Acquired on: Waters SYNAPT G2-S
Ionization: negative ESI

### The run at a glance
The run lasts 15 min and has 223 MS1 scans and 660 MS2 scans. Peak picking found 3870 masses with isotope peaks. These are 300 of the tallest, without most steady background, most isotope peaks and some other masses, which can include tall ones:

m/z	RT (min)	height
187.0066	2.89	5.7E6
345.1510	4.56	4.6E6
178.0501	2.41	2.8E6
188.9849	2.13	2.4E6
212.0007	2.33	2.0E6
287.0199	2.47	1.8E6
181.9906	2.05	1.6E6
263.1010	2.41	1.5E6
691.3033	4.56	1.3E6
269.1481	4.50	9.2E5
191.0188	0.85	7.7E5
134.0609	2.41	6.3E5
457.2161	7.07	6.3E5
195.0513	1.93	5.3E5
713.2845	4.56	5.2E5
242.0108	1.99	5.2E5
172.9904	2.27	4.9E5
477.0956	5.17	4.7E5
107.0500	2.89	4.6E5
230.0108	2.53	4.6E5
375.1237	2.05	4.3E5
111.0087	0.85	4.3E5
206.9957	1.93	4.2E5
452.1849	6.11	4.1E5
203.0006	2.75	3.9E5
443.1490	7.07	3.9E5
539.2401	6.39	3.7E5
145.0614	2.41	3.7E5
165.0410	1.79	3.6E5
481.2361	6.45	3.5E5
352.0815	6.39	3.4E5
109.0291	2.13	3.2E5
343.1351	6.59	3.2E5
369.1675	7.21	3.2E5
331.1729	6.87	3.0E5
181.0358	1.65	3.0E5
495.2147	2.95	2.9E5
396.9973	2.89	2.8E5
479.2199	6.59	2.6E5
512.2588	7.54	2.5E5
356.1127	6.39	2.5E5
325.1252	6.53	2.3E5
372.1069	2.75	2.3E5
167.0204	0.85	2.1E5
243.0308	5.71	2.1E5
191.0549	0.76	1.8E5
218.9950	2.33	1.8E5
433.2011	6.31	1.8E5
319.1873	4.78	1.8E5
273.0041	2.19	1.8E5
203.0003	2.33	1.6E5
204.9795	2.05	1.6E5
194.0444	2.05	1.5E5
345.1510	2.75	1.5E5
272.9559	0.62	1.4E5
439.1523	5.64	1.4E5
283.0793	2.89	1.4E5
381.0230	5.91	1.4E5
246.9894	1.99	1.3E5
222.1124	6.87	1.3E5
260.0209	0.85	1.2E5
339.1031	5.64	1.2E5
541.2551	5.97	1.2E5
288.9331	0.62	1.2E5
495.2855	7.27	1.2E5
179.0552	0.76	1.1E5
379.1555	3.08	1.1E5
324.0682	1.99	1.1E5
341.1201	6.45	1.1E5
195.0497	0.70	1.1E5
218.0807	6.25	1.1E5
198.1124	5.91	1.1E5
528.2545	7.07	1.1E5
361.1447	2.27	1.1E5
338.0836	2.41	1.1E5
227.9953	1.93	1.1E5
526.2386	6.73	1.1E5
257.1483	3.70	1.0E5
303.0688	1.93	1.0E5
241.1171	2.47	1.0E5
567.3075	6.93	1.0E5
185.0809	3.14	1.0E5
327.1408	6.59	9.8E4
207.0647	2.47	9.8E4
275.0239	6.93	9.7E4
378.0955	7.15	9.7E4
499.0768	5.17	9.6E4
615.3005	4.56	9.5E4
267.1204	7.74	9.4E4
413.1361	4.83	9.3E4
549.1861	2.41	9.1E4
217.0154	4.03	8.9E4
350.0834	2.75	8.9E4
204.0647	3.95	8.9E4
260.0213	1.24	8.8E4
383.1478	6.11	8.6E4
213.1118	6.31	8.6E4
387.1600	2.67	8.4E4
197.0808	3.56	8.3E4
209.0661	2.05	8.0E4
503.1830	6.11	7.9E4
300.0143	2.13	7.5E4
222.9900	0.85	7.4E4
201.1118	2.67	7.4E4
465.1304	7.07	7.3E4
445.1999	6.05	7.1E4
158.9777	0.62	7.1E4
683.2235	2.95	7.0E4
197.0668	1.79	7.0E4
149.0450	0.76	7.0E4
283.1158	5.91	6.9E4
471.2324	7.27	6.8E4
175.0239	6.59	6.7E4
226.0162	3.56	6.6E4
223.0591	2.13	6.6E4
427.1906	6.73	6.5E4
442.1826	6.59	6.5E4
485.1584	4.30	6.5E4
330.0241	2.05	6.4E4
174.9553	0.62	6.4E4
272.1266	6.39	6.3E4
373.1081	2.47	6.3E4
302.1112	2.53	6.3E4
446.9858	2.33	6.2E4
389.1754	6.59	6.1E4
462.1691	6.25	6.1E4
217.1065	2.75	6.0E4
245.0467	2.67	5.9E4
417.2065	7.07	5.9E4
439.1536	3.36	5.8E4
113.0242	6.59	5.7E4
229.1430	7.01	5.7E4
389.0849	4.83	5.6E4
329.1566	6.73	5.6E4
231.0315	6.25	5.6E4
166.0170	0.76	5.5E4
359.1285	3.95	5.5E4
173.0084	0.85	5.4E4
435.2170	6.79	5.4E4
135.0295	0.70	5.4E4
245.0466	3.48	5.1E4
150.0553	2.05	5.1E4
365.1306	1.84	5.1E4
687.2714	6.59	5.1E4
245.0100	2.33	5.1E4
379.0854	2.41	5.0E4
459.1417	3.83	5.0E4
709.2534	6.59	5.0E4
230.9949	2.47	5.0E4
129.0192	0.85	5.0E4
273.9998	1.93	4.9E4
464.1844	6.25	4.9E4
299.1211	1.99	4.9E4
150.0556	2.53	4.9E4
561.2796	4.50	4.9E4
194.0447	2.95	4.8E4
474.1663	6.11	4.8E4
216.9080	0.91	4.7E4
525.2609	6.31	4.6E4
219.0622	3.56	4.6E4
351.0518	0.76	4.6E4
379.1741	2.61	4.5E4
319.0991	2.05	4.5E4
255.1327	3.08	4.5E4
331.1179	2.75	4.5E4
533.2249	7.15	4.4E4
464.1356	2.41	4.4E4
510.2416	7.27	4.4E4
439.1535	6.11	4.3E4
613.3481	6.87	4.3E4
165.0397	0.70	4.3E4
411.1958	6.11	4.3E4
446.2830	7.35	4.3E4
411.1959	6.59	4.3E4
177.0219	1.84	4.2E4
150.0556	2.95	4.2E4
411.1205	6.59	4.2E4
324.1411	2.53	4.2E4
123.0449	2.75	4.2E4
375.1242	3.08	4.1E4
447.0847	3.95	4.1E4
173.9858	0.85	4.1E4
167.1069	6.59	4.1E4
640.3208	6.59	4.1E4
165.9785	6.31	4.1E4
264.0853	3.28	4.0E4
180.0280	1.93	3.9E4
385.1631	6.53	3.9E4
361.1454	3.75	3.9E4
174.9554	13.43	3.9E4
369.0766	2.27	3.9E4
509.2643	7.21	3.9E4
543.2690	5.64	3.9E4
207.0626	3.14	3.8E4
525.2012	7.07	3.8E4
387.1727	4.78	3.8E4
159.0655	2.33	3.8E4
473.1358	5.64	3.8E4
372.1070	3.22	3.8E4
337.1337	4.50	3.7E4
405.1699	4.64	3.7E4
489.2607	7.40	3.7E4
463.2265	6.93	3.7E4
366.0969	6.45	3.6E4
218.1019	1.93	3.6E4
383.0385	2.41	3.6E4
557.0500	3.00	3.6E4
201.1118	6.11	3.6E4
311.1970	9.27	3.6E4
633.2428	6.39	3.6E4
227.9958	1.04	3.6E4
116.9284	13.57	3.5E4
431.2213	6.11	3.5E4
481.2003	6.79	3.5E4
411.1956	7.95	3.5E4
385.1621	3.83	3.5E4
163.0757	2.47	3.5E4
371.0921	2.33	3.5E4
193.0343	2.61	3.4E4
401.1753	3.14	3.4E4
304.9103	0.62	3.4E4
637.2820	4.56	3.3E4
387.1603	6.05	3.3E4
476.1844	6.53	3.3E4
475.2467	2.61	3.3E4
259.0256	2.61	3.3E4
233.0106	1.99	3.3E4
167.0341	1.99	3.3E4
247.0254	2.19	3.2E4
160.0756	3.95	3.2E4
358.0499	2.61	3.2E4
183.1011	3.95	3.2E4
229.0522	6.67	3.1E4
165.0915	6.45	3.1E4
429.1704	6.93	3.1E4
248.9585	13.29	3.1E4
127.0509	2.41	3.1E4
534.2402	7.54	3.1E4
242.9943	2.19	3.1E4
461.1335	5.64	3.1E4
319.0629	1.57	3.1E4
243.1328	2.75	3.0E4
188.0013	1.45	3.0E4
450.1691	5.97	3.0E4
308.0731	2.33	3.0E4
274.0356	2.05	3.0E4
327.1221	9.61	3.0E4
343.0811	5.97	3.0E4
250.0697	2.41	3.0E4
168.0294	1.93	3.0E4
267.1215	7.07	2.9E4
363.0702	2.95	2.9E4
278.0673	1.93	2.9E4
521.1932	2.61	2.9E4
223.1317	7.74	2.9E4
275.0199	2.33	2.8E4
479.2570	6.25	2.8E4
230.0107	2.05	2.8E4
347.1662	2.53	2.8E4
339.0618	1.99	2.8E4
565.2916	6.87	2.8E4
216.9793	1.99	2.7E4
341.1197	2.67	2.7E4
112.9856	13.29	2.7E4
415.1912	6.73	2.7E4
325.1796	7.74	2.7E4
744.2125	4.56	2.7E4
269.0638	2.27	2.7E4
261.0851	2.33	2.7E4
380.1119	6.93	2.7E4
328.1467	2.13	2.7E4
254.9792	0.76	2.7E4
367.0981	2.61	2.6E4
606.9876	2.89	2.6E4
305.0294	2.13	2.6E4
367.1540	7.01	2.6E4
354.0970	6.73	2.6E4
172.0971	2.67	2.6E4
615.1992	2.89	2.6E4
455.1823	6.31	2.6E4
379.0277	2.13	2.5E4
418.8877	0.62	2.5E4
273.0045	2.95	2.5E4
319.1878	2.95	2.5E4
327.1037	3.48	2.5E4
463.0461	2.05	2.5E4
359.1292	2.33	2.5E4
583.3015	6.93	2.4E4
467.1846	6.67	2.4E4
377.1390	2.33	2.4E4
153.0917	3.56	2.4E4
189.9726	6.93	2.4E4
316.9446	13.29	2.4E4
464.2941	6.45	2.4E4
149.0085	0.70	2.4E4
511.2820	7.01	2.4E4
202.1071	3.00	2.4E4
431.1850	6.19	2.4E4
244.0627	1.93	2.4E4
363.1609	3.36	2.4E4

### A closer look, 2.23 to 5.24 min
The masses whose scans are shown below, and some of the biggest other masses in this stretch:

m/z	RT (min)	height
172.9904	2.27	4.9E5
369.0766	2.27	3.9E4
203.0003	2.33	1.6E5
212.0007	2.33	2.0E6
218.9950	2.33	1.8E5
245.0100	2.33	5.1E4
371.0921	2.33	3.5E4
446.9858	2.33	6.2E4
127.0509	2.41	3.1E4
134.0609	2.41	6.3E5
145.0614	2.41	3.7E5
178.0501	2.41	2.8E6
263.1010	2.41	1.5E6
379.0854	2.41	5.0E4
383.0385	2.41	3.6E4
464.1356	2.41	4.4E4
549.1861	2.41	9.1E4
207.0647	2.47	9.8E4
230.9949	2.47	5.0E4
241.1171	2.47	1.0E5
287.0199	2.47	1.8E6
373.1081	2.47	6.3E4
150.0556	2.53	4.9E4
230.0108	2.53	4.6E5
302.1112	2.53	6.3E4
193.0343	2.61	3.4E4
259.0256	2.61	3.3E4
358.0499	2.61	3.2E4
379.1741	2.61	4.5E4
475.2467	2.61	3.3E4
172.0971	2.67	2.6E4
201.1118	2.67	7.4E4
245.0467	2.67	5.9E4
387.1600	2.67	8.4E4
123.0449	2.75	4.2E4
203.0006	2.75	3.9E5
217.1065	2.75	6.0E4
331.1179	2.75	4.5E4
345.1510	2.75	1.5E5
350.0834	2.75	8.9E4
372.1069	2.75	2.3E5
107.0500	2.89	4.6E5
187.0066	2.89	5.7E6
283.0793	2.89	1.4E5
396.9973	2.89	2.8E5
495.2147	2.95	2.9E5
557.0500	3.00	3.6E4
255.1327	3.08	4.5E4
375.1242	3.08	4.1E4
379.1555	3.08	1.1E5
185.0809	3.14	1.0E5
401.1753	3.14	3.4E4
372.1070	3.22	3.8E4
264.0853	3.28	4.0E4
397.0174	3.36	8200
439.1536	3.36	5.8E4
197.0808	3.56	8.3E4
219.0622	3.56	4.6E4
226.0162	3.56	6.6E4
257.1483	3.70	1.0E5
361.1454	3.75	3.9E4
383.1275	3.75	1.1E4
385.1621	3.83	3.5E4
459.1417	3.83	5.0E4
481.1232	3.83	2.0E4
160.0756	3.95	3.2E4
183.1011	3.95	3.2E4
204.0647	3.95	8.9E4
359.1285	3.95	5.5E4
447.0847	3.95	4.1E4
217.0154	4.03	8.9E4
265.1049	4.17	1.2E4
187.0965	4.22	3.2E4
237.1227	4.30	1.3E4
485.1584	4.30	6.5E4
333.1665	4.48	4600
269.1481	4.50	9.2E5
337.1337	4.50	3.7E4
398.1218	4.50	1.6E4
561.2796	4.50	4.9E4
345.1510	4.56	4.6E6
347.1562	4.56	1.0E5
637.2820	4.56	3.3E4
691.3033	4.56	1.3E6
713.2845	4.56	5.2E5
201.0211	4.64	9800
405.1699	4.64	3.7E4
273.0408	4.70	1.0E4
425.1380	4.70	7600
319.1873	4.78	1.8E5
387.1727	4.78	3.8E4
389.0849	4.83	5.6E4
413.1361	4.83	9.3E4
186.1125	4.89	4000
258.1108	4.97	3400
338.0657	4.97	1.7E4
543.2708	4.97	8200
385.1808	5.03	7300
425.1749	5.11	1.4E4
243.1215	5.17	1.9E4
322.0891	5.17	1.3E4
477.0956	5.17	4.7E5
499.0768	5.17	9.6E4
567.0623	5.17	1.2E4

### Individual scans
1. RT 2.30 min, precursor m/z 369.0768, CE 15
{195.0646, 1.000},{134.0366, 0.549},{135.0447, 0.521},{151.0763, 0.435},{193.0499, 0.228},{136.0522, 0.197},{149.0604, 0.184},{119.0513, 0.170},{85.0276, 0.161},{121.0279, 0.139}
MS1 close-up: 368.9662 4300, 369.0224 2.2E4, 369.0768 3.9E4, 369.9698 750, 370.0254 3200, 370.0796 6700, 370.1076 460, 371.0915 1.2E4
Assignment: Tentative composition C14H16F3O8-. This ion alone may not settle the call. Estimated probability 0.63.

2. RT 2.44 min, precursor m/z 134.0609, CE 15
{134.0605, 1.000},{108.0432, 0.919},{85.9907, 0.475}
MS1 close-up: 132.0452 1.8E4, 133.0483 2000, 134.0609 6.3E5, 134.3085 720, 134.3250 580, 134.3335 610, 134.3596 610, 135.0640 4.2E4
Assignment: Composition C8H8NO-; not identified further. This scan alone may not settle the call.

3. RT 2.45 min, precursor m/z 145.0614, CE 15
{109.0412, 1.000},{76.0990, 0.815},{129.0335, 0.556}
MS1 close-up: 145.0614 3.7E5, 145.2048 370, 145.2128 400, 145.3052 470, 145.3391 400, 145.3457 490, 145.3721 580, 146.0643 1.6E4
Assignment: Losses from the precursor: 2 H2O to 109.0412. C5H9N2O3-; most likely C5H10N2O3 as [M-H]-. No structure assigned. Some main peaks are unassigned, so the spectrum may be mixed.

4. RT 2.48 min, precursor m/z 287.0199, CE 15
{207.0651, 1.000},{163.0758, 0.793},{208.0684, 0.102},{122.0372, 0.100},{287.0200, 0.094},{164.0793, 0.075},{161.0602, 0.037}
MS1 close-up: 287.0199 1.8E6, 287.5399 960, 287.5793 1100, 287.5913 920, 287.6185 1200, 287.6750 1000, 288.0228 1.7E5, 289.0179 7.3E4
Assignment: Losses from the precursor: SO3 to 207.0651. Peaks explained: 207.0651 C11H11O4-, 163.0758 C10H11O2-. C11H11O7S-; most likely C11H12O7S as [M-H]-. No structure assigned. Estimated probability 0.84.
Structure candidates for C11H12O7S [M-H]-, most likely first:
O=C1CCC(Cc2ccc(O)c(OS(=O)(=O)O)c2)O1 0.06
O=C1CCC(Cc2ccc(OS(=O)(=O)O)c(O)c2)O1 0.05
none of these 0.89

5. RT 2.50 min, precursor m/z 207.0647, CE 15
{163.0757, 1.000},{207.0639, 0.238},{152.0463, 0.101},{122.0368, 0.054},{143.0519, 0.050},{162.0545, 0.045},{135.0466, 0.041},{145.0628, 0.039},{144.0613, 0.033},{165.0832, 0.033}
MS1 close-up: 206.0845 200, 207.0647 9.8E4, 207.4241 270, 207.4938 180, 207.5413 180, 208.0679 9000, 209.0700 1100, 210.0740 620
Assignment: Comes out with scan 4, whose fragments include this mass, so it may be a piece formed before the scan. Going by this scan only: Losses from the precursor: CO2 to 163.0757. Tentative composition C11H11O4-. Possibly formed in the source. Estimated probability 0.88.

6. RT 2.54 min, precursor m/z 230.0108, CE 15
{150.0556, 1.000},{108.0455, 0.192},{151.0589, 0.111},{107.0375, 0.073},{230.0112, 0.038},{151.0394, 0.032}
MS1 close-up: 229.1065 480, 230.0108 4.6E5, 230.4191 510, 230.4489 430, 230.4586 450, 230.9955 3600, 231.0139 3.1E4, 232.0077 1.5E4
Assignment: Losses from the precursor: SO3 to 150.0556. C8H8NO5S-; most likely C8H9NO5S as [M-H]-. No structure assigned. This scan alone may not settle the call. Estimated probability 0.92.
Structure candidates for C8H9NO5S [M-H]-, most likely first:
Paracetamol sulfate, CC(=O)Nc1ccc(OS(=O)(=O)O)cc1 0.29
2-Hydroxyacetanilide sulfate, CC(=O)Nc1ccccc1OS(=O)(=O)O 0.03
none of these 0.68

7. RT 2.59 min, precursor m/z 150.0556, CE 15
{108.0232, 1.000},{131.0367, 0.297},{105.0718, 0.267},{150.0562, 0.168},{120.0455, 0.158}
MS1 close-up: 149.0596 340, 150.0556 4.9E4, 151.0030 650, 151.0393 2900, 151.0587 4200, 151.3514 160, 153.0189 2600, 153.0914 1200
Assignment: Elutes with scan 6, which has this ion among its fragments, so it may be a piece formed before the scan. Going by this scan only: Losses from the precursor: CH2O to 120.0455. Composition C8H8NO2-; not identified further. This scan alone may not settle the call. Some main peaks are unassigned, so the spectrum may be mixed.

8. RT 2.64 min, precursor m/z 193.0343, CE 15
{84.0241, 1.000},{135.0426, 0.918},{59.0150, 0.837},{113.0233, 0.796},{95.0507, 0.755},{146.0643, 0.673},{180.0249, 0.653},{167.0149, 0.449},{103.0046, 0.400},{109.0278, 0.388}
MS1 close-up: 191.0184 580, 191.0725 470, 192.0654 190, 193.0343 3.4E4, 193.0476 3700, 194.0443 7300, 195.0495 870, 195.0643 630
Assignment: Tentative composition C6H9O7-. This scan alone may not settle the call. Some main peaks are unassigned, so the spectrum may be mixed.

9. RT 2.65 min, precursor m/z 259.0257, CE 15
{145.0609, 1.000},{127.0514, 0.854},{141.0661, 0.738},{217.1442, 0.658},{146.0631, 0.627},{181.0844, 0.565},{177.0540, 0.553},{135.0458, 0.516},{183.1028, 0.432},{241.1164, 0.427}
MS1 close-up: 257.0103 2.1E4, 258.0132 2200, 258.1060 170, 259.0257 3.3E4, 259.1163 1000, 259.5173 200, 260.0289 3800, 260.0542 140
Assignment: Composition C10H11O6S-; not identified further. This scan alone may not settle the call. Some main peaks are unassigned, so the spectrum may be mixed.

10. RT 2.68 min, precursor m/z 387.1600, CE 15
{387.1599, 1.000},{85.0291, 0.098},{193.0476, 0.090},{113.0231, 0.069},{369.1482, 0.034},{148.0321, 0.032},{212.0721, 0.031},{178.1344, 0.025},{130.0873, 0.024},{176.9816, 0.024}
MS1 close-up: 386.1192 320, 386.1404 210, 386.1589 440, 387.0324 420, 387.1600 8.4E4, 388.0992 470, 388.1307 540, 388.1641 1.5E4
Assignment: Losses from the precursor: H2O to 369.1482. Formula: undetermined. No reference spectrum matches.

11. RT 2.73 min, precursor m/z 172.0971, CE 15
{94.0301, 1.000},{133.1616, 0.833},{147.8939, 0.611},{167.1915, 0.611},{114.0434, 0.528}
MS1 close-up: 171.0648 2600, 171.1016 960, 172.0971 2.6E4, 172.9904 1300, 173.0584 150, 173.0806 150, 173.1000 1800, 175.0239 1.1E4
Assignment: Tentative composition C8H14NO3-. Some main peaks are unassigned, so the spectrum may be mixed.

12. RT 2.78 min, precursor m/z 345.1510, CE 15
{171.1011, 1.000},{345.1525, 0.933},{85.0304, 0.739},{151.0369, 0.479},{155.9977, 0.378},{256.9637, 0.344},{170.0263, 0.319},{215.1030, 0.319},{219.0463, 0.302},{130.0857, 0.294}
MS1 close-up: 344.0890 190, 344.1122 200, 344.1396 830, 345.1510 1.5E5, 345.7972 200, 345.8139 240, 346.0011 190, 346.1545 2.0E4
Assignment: Formula: undetermined. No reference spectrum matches.

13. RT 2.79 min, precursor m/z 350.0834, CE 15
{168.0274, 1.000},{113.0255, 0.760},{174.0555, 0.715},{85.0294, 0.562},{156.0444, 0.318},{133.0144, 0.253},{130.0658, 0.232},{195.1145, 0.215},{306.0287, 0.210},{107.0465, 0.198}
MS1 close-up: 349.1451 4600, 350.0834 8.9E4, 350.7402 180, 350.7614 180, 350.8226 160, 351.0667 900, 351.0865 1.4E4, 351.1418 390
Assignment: Formula: undetermined. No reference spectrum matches.

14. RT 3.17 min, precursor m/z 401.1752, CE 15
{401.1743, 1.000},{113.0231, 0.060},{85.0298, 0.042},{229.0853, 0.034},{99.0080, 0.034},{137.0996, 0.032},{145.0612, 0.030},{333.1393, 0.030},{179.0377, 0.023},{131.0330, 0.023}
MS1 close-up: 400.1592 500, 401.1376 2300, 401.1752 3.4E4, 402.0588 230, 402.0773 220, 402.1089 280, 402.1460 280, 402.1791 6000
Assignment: Formula: undetermined. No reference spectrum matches.

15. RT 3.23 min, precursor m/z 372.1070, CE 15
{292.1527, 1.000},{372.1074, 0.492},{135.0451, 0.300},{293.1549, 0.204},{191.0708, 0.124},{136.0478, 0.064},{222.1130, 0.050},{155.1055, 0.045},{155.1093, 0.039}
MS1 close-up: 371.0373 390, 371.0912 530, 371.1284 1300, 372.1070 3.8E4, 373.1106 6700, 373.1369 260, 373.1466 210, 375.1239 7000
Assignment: Losses from the precursor: SO3 to 292.1527. Candidate ion formulas, none certain: C11H22N3O9S-, score 0.15. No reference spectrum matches.

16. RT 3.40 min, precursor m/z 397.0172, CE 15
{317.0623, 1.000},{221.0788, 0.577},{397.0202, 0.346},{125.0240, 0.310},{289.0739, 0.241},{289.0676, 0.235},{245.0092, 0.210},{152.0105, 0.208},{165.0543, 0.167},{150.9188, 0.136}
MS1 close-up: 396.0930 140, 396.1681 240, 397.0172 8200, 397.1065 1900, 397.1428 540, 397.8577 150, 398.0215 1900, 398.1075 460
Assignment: Losses from the precursor: SO3 to 317.0623. Tentative composition C14H12F3O8S-. This ion alone may not settle the call. Estimated probability 0.55.

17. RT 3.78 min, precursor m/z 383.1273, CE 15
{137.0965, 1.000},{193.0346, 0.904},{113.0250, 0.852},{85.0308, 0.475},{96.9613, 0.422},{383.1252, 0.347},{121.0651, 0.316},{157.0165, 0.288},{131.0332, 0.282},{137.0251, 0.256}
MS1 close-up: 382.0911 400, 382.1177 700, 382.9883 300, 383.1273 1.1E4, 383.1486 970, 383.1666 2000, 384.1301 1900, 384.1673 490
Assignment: Formula: undetermined. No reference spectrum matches.

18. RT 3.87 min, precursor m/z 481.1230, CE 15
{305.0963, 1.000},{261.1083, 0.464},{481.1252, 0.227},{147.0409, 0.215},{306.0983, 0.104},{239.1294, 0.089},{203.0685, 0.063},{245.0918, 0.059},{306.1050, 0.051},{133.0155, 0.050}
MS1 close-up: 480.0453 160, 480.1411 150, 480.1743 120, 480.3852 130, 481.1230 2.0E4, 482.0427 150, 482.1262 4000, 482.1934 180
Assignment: Candidate ion formulas, none certain: C17H26N2O12P-, score 0.08. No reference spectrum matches.

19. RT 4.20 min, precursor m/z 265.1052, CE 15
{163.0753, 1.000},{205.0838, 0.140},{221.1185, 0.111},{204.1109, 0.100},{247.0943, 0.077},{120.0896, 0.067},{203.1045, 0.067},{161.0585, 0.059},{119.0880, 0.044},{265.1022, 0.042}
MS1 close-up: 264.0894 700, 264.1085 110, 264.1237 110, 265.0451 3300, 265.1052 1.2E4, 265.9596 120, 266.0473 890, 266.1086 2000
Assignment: Losses from the precursor: C2H4O2 to 205.0838. Formula: undetermined. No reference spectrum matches.

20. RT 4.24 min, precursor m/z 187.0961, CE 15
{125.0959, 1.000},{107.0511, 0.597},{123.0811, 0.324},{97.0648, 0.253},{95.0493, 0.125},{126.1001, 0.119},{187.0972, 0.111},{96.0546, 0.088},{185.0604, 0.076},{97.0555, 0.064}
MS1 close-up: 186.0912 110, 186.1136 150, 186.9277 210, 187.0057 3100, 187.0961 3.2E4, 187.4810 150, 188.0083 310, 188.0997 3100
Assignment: Losses from the precursor: CH2O2 + H2O to 123.0811. C9H15O4-; most likely C9H16O4 as [M-H]-. No structure assigned. This scan alone may not settle the call. Estimated probability 0.87.
Structure candidates for C9H16O4 [M-H]-, most likely first:
Azelaic acid, O=C(O)CCCCCCCC(=O)O 0.31
none of these 0.69

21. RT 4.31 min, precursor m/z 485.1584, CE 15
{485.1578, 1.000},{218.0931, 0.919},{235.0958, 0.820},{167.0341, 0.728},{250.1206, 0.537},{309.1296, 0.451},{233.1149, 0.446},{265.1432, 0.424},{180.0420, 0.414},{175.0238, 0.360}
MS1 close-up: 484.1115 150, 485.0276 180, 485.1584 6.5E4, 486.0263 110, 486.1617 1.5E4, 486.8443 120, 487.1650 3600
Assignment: Losses from the precursor: C6H8O6 to 309.1296. Formula: undetermined. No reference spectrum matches.

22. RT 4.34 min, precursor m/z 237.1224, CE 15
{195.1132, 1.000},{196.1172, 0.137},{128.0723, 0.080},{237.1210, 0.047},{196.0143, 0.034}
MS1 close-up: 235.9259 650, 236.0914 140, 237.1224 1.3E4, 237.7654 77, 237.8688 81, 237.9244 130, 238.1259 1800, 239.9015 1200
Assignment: Losses from the precursor: C2H2O to 195.1132. C12H17N2O3-; most likely C12H18N2O3 as [M-H]-. No structure assigned. This scan alone may not settle the call. Estimated probability 0.78.

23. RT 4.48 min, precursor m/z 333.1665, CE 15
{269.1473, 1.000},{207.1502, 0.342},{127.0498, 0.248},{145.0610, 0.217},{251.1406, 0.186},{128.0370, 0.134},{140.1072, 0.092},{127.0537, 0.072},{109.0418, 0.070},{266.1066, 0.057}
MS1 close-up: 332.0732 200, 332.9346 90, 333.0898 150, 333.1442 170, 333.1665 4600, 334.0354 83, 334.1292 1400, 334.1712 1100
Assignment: Fragments: 251.1406 C13H19N2O3-, 207.1502 C12H19N2O-, 145.0610 C5H9N2O3-. Tentative composition C14H25N2O7-. Estimated probability 0.59.

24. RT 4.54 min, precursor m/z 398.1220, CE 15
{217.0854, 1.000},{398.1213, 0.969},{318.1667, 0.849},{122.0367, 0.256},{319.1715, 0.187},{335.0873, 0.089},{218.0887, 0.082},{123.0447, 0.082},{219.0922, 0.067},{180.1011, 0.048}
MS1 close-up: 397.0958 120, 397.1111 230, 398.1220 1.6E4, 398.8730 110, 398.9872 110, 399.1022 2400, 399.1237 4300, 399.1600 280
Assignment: Losses from the precursor: SO3 to 318.1667. Candidate ion formulas, none certain: C17H24N3O4S2-, score 0.19. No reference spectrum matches.

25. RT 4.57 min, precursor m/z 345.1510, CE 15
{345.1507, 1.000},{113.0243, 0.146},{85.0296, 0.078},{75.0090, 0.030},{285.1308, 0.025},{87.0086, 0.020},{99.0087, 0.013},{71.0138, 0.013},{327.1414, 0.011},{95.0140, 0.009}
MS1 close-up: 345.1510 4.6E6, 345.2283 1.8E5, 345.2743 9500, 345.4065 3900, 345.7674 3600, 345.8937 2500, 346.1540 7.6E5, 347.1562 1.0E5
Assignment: Losses from the precursor: C2H4O2 to 285.1308. Formula: undetermined. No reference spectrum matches.

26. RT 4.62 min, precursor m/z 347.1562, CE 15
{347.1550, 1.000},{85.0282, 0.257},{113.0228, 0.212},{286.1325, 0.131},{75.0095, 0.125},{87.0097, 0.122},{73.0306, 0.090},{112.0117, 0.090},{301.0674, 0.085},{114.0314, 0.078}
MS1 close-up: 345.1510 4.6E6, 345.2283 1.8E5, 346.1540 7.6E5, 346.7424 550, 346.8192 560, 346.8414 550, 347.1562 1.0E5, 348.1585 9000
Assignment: Formula: undetermined. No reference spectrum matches.

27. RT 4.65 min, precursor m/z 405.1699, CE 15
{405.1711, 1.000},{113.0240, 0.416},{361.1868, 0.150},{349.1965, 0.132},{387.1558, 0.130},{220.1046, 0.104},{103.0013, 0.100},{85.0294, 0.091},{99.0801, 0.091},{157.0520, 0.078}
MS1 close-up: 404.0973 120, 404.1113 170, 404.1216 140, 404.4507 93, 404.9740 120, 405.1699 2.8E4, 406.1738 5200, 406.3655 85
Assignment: Formula: undetermined. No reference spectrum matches.

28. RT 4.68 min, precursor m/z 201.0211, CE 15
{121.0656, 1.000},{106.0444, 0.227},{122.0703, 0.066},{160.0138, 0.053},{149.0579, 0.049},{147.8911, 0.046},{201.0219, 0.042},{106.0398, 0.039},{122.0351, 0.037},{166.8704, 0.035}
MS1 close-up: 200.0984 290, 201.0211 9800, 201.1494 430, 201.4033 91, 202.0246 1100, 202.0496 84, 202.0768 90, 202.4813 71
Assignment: Losses from the precursor: SO3 to 121.0656. C8H9O4S-; most likely C8H10O4S as [M-H]-. No structure assigned. Estimated probability 0.92. Likely class: Organic sulfuric acids and derivatives. This scan alone may not settle the call.
Structure candidates for C8H10O4S [M-H]-, most likely first:
3-ethylphenyl sulfate, CCc1cccc(OS(=O)(=O)O)c1 0.14
4-ethylphenyl hydrogen sulfate, CCc1ccc(OS(=O)(=O)O)cc1 0.12
none of these 0.74

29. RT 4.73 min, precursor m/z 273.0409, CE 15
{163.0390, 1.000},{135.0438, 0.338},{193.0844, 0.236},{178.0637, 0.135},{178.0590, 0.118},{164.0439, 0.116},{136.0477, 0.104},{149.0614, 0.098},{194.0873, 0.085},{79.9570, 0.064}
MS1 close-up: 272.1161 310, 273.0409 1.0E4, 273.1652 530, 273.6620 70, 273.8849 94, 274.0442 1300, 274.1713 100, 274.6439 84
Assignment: Losses from the precursor: SO3 to 193.0844. Formula: undetermined. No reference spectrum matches.

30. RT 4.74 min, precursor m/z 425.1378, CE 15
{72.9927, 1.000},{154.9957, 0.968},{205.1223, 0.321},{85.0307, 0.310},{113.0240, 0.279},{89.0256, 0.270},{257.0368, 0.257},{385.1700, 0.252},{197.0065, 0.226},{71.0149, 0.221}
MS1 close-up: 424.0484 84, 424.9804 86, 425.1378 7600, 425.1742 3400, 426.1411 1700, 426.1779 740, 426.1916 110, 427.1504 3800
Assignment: Candidate ion formulas, none certain: C19H25N2O7S-, score 0.09. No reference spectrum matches.

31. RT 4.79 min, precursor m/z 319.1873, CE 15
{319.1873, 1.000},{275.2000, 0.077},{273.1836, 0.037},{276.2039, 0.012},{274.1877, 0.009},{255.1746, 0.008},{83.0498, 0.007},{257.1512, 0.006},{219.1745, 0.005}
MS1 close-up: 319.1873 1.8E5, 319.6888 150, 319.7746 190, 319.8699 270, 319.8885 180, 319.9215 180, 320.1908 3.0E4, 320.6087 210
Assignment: Losses from the precursor: CH2O2 to 273.1836. Candidate ion formulas, none certain: C14H27N2O6-, score 0.67. Assuming C14H27N2O6-: peaks explained: 275.2000 C13H27N2O4-, 273.1836 C13H25N2O4-, 257.1512 C12H21N2O4-, 83.0498 C5H7O-. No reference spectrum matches.

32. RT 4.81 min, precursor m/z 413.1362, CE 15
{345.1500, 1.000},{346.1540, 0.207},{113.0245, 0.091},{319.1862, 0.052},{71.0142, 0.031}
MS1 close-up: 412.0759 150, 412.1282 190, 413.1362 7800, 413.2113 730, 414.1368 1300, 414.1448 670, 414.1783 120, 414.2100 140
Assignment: Candidate ion formulas, none certain: C18H25N2O7S-, score 0.13. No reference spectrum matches.

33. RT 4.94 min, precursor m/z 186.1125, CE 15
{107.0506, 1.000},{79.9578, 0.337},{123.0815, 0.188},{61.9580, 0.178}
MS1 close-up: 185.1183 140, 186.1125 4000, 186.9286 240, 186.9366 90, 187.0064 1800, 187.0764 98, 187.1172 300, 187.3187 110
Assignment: Tentative composition C9H16NO3-. Estimated probability 0.77.

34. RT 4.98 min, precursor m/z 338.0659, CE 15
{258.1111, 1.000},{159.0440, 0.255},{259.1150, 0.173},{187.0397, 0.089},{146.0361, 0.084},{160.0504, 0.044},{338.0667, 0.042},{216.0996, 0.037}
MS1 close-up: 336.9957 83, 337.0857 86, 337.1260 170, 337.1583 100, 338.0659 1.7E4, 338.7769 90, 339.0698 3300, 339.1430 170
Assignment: Losses from the precursor: SO3 to 258.1111. Candidate ion formulas, none certain: C10H16N3O8S-, score 0.21. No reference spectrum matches.

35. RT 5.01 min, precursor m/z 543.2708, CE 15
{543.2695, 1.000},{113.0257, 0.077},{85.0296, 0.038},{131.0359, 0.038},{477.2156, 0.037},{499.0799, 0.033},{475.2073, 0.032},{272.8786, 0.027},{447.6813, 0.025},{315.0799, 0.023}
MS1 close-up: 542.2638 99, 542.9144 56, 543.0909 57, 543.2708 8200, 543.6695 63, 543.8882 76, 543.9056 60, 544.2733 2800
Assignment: Losses from the precursor: C5H8 to 475.2073. Formula: undetermined. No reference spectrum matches.

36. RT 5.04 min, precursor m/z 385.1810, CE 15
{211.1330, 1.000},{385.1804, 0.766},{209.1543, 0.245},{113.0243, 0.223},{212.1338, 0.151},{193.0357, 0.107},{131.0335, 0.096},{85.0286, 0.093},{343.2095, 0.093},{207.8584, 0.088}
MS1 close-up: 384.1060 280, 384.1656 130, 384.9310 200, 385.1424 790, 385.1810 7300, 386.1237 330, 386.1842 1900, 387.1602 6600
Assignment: Formula: undetermined. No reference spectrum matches.

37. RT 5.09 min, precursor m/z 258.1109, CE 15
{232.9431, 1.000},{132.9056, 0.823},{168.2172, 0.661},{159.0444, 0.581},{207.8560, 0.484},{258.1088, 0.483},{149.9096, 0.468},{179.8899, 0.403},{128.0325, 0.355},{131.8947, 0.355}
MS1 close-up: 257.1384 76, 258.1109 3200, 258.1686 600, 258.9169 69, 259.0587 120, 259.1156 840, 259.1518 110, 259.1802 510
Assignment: Tentative composition C15H16NO3-. This scan alone may not settle the call. Some main peaks are unassigned, so the spectrum may be mixed.

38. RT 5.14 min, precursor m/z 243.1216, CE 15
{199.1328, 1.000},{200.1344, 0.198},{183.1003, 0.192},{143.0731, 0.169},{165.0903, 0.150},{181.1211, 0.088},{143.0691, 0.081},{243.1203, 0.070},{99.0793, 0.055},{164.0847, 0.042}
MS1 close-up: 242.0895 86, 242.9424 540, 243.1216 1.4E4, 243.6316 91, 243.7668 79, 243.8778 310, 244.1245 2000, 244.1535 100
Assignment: Losses from the precursor: CO2 to 199.1328, C2H4O2 to 183.1003. Tentative composition C12H19O5-. This scan alone may not settle the call. Estimated probability 0.87.

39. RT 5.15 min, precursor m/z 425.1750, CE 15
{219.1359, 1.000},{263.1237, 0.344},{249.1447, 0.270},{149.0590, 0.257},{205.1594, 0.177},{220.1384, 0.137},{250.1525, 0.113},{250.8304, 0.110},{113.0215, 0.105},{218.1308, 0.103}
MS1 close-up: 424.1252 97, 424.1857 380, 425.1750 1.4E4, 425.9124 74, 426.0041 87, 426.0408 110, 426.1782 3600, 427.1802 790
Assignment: Losses from the precursor: C6H10O5 to 263.1237, C6H8O6 to 249.1447. Formula: undetermined. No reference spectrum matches.

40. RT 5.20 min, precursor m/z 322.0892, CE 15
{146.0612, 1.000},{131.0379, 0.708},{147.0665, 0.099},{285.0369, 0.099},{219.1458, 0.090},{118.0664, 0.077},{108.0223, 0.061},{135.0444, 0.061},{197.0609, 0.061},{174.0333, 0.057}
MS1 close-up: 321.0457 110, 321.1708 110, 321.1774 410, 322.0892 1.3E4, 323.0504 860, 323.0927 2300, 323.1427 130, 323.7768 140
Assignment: Candidate ion formulas, none certain: C10H16N3O9-, score 0.25. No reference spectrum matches.

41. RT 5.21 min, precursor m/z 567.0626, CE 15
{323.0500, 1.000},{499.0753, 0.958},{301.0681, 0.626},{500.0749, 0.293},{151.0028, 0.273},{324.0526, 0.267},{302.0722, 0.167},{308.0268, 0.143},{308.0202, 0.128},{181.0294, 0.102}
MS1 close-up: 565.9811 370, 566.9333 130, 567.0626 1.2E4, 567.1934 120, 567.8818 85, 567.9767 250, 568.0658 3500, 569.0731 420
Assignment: Candidate ion formulas, none certain: C15H25N2O17P2-, score 0.24. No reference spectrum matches.

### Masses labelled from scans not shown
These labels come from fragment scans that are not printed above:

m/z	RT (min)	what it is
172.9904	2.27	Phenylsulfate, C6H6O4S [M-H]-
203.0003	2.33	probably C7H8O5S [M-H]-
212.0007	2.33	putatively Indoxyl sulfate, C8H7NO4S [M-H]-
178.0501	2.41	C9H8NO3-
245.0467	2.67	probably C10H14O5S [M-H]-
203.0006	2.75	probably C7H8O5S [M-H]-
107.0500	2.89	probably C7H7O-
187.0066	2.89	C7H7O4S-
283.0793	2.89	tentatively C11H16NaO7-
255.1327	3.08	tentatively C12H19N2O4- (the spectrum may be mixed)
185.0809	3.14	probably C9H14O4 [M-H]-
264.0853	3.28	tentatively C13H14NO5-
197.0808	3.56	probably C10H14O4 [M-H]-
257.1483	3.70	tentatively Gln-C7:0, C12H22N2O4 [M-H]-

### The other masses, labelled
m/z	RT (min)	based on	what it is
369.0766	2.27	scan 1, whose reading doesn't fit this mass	unknown
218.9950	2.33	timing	probably [M+HCOO]- of the molecule that gives 172.9904 (Phenylsulfate)
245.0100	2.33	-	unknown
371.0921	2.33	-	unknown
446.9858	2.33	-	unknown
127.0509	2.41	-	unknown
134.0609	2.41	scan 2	probably C8H8NO-
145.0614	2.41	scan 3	probably C5H10N2O3 [M-H]- (the spectrum may be mixed)
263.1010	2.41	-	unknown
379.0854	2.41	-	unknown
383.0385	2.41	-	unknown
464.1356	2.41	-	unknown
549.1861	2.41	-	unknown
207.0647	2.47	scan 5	tentatively C11H11O4-
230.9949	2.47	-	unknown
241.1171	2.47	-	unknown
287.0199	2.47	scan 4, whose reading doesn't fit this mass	unknown
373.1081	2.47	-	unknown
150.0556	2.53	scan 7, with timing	C8H8NO2-, probably an in-source fragment of the molecule that gives 230.0108 (C8H9NO5S)
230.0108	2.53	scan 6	probably C8H9NO5S [M-H]-
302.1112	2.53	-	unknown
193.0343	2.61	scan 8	tentatively C6H9O7- (the spectrum may be mixed)
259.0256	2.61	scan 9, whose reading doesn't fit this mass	unknown
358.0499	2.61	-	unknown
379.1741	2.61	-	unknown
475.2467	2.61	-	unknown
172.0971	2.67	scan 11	tentatively C8H14NO3- (the spectrum may be mixed)
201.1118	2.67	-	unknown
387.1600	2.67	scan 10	unknown
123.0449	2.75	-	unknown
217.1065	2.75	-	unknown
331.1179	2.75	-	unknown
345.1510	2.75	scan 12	unknown
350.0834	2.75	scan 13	unknown
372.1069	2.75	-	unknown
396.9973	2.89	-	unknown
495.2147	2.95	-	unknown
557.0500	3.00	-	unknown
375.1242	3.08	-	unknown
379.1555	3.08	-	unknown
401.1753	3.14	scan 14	unknown
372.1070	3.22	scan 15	unknown
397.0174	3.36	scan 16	tentatively C14H12F3O8S-
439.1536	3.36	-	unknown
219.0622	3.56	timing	probably [M+Na-2H]- of the molecule that gives 197.0808 (C10H14O4)
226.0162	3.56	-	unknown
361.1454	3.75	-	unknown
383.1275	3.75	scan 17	unknown
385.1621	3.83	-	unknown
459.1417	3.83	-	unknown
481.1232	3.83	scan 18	unknown
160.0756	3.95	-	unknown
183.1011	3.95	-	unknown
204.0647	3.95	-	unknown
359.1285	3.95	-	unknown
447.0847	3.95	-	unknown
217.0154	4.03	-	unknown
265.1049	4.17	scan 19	unknown
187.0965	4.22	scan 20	probably C9H16O4 [M-H]-
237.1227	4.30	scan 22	probably C12H18N2O3 [M-H]-
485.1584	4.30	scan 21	unknown
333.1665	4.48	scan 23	tentatively C14H25N2O7-
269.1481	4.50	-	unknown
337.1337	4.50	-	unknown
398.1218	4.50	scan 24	unknown
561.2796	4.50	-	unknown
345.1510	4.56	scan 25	unknown
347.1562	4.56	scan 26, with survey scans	probably an isotope peak of 345.1510
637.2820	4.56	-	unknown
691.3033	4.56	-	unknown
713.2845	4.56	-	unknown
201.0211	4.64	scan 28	probably C8H10O4S [M-H]-
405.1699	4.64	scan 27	unknown
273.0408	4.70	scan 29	unknown
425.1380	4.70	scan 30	unknown
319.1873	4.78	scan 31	unknown
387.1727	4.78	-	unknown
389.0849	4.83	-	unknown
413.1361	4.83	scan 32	unknown
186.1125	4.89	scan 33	tentatively C9H16NO3-
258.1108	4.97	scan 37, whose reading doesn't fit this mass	unknown
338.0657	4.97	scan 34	unknown
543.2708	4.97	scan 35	unknown
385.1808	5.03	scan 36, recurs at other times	unknown (perhaps background, or a peak's tail)
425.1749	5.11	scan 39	unknown
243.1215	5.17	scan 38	tentatively C12H19O5-
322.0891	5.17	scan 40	unknown
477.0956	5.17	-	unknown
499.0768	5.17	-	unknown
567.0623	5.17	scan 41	unknown

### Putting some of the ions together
- At 2.27 min, 2 masses probably come from one molecule, Phenylsulfate (C6H6O4S): 172.9904 [M-H]- and 218.9950 [M+HCOO]-.
- At 2.53 min, 2 masses probably come from one molecule, C8H9NO5S: 230.0108 [M-H]- and 150.0556 fragment.
- At 3.56 min, 2 masses probably come from one molecule, C10H14O4: 197.0808 [M-H]- and 219.0622 [M+Na-2H]-.